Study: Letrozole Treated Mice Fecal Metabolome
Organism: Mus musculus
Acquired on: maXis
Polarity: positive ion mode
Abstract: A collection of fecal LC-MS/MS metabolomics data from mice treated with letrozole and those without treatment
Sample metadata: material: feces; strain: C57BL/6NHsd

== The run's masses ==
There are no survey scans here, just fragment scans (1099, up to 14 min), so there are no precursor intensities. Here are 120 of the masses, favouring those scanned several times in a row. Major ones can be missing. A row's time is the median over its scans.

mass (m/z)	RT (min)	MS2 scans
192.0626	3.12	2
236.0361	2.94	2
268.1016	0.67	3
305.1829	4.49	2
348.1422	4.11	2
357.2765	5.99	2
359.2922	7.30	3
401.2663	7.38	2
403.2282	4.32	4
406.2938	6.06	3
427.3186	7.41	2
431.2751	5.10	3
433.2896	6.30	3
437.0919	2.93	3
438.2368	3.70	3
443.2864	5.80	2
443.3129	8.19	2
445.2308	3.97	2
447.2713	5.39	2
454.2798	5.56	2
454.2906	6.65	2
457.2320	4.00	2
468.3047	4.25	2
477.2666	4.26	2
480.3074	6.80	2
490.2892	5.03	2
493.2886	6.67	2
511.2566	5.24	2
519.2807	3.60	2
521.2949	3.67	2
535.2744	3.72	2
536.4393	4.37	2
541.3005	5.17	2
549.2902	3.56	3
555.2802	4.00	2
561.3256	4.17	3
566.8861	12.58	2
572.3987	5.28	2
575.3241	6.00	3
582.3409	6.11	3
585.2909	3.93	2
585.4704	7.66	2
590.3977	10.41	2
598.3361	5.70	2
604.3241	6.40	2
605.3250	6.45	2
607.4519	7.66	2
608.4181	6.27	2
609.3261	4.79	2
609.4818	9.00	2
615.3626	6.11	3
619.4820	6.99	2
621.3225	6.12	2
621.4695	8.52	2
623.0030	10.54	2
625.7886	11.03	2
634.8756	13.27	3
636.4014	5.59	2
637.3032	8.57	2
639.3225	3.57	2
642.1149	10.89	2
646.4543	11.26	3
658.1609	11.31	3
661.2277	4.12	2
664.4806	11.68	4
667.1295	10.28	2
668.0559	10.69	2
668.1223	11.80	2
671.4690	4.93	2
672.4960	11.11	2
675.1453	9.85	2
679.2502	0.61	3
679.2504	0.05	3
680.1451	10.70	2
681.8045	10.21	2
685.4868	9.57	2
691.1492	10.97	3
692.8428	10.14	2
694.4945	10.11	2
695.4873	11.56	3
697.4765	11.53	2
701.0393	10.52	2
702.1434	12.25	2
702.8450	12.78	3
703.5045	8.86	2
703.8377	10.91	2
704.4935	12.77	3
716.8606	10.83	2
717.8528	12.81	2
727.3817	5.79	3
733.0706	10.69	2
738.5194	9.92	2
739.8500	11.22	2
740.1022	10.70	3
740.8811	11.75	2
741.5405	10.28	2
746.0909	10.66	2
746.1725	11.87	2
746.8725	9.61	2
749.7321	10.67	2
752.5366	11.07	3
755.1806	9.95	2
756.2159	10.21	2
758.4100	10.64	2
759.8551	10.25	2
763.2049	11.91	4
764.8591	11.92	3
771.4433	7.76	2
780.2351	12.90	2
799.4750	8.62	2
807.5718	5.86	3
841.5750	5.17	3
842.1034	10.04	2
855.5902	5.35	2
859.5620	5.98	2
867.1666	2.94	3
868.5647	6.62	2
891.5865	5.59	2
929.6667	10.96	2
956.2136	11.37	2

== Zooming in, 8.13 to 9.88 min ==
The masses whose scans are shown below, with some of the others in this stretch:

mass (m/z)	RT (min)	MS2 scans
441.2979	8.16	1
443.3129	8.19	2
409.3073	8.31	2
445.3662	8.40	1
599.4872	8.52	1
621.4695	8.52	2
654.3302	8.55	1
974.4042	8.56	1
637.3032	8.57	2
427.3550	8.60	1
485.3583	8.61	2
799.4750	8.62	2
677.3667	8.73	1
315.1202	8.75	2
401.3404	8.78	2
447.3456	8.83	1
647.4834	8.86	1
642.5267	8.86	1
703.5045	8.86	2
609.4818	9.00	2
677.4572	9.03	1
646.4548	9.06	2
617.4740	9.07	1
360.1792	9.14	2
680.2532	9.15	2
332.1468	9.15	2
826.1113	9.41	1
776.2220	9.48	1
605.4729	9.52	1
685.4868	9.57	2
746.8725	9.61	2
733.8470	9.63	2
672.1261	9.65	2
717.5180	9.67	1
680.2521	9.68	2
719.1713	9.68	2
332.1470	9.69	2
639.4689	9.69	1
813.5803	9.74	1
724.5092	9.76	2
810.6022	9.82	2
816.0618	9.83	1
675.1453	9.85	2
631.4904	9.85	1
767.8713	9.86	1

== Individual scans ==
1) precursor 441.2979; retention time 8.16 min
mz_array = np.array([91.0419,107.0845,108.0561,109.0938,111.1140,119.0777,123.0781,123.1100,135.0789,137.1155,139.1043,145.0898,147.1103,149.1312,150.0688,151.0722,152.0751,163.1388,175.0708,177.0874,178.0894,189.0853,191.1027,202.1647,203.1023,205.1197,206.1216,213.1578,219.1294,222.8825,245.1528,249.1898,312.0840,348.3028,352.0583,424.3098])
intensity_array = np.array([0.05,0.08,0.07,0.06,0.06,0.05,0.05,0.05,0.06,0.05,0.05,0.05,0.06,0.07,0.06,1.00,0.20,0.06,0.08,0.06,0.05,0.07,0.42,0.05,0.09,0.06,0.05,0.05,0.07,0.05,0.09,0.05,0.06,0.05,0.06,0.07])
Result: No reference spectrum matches. No formula scored well. Fragments with one fitting formula: 149.1312 C11H17+, 147.1103 C6H15N2O2+, 107.0845 C8H11+.

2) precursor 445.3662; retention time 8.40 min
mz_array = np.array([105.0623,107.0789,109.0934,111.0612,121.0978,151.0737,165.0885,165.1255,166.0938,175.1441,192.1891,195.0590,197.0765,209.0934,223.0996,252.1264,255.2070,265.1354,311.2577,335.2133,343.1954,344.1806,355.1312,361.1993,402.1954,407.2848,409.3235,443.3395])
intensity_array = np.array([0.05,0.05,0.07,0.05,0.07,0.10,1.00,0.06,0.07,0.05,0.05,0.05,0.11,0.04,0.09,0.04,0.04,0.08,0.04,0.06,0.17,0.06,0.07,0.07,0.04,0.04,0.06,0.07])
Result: Composition C29H49O3+; not identified further. Likely class: Prenol lipids.
Peaks:
- m/z 255.2070 C19H27+ (C10H22O3 lost)
- m/z 165.1255 C11H17O+
- m/z 165.0885 C10H13O2+
- m/z 151.0737 C9H11O2+

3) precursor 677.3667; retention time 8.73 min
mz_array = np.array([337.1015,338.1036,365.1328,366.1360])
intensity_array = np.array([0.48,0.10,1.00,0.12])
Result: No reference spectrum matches. Tentative formulas, best first: C40H53O9+ 0.23.

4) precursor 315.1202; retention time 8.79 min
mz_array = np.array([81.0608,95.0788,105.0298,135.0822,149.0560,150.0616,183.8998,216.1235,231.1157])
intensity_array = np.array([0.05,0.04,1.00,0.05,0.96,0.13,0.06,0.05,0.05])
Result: Ion C16H20NaO5+, likely [M+Na]+ of C16H20O5; structure open. This scan alone may not settle the call.
Possible structures for C16H20O5 [M+Na]+ (probability):
- 2-[2-(2-prop-2-ynoxyethoxy)ethoxy]ethyl benzoate, C#CCOCCOCCOCCOC(=O)c1ccccc1, p=31%
- other, p=69%
Peaks:
- m/z 149.0560 C7H10NaO2+ (C9H10O3 lost)
- m/z 105.0298 C5H6NaO+

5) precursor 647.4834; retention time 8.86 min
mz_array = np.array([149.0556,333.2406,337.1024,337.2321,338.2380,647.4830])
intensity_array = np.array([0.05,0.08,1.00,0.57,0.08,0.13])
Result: Tentative composition C37H68NaO7+. Another ion of the same compound would help confirm this.

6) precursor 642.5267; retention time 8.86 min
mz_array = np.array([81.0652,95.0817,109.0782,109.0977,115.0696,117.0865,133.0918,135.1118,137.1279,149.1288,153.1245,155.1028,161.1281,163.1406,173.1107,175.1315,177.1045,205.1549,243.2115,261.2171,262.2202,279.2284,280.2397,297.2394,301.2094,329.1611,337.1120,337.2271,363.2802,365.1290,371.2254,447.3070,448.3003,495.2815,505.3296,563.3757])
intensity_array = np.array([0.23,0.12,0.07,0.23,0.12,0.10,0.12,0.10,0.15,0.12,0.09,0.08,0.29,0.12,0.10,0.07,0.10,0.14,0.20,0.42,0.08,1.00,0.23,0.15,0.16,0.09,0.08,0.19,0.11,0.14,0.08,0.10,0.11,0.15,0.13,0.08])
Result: Tentative composition C37H72NO7+. This scan alone may not settle the call. Some main peaks are unassigned, so the spectrum may be mixed.

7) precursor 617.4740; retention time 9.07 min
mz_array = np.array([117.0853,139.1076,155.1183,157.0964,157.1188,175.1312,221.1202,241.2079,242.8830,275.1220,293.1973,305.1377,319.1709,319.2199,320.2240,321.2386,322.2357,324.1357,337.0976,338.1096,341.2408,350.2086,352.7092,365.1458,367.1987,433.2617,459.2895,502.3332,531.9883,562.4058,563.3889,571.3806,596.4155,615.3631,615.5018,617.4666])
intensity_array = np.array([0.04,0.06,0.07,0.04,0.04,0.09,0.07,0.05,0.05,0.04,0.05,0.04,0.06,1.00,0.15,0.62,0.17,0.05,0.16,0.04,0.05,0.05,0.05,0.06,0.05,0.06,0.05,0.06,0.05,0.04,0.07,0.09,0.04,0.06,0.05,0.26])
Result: Ion C36H66NaO6+, likely [M+Na]+ of C36H66O6; structure open. This scan alone may not settle the call.
Peaks:
- m/z 617.4666 C36H66NaO6+ precursor
- m/z 341.2408 C21H34NaO2+
- m/z 319.2199 C18H32NaO3+
- m/z 275.1220 C14H20NaO4+
- m/z 175.1312 C9H19O3+
- m/z 139.1076 C7H16NaO+

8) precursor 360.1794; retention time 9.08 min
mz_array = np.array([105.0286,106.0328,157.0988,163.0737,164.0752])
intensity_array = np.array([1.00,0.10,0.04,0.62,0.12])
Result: Tentative composition C20H26NO5+. The call may need more than this one scan. Some main peaks are unassigned, so the spectrum may be mixed.

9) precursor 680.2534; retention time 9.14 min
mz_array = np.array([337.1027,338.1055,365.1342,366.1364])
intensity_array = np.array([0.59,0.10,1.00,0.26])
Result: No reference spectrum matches. Tentative formulas, best first: C32H42NO15+ 0.43.

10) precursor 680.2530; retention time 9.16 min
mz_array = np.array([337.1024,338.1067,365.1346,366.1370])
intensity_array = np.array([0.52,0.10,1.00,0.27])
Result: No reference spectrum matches. Tentative formulas, best first: C32H42NO15+ 0.29.

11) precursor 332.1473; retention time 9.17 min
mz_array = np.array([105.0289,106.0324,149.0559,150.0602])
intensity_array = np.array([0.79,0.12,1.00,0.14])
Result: Tentative composition C18H22NO5+. The call may need more than this one scan. Some main peaks are unassigned, so the spectrum may be mixed.

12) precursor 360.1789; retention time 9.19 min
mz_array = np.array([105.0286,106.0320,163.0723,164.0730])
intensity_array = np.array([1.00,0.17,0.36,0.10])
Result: Tentative composition C20H26NO5+. The call may need more than this one scan. Some main peaks are unassigned, so the spectrum may be mixed.

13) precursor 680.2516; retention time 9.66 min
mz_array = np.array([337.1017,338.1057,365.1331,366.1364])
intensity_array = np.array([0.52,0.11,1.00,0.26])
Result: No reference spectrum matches. Tentative formulas, best first: C32H42NO15+ 0.23.

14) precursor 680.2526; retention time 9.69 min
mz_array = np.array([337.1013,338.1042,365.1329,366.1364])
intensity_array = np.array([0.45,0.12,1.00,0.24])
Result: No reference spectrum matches. Tentative formulas, best first: C32H42NO15+ 0.33.

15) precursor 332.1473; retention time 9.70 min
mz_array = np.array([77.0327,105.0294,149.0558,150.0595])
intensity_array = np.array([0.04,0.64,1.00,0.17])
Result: Tentative composition C18H22NO5+. The call may need more than this one scan. Some main peaks are unassigned, so the spectrum may be mixed.

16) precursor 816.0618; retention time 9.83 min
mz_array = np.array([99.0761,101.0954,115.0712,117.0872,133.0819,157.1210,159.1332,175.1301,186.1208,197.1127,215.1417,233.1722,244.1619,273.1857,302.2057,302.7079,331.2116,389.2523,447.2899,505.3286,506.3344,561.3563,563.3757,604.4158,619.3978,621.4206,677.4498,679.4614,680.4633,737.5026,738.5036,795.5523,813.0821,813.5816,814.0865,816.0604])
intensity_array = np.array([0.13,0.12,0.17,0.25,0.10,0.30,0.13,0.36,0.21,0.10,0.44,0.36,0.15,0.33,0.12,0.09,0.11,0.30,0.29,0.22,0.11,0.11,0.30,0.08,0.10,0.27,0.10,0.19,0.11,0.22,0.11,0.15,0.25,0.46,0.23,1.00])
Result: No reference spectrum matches. No formula scored well. Fragments with one fitting formula: 157.1210 C9H17O2+, 101.0954 C6H13O+.

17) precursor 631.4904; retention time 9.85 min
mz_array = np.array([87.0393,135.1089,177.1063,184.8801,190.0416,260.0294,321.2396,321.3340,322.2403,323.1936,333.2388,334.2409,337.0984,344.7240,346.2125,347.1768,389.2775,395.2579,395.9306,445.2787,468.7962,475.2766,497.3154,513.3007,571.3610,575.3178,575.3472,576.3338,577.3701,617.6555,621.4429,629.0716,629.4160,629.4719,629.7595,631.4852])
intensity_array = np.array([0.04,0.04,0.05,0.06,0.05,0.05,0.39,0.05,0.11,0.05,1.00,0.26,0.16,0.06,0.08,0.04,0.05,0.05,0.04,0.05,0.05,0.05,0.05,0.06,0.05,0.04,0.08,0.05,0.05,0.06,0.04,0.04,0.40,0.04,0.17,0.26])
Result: Tentative composition C39H67O6+.
Peaks:
- m/z 631.4852 C39H67O6+ precursor
- m/z 333.2388 C21H33O3+
- m/z 321.2396 C20H33O3+

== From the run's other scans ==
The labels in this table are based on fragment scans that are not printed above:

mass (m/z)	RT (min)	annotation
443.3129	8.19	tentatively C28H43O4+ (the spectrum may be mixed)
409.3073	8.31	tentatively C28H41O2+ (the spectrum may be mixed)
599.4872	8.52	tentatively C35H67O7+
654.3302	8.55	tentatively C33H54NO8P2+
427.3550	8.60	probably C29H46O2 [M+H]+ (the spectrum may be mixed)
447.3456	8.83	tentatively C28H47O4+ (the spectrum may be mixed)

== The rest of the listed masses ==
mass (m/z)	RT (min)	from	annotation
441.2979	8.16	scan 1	no label
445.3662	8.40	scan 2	C29H49O3+
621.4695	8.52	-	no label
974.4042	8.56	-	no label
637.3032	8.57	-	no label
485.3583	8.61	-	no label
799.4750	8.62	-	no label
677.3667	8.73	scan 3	no label
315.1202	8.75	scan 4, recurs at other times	probably C16H20O5 [M+Na]+ (perhaps background, or a peak's tail)
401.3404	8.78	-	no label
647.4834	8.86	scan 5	tentatively C37H68NaO7+
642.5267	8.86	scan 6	tentatively C37H72NO7+ (the spectrum may be mixed)
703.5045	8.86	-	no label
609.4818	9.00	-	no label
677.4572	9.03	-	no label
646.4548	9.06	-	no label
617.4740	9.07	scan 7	probably C36H66O6 [M+Na]+
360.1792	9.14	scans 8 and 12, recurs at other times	tentatively C20H26NO5+ (the spectrum may be mixed) (perhaps background, or a peak's tail)
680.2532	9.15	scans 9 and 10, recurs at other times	no label (perhaps background, or a peak's tail)
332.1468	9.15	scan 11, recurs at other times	tentatively C18H22NO5+ (the spectrum may be mixed) (perhaps background, or a peak's tail)
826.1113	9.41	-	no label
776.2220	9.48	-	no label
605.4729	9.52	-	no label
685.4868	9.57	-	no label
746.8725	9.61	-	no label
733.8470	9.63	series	probably a PEG-type polymer or detergent, one of a series with steps of C2H4O
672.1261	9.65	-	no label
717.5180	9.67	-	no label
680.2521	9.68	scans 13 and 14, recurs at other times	no label (perhaps background, or a peak's tail)
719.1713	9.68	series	probably a PEG-type polymer or detergent, one of a series with steps of C2H4O
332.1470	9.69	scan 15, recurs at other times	tentatively C18H22NO5+ (the spectrum may be mixed) (perhaps background, or a peak's tail)
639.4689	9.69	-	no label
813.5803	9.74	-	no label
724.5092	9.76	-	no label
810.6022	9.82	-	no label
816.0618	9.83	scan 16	no label
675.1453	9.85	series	probably a PEG-type polymer or detergent, one of a series with steps of C2H4O
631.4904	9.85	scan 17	tentatively C39H67O6+
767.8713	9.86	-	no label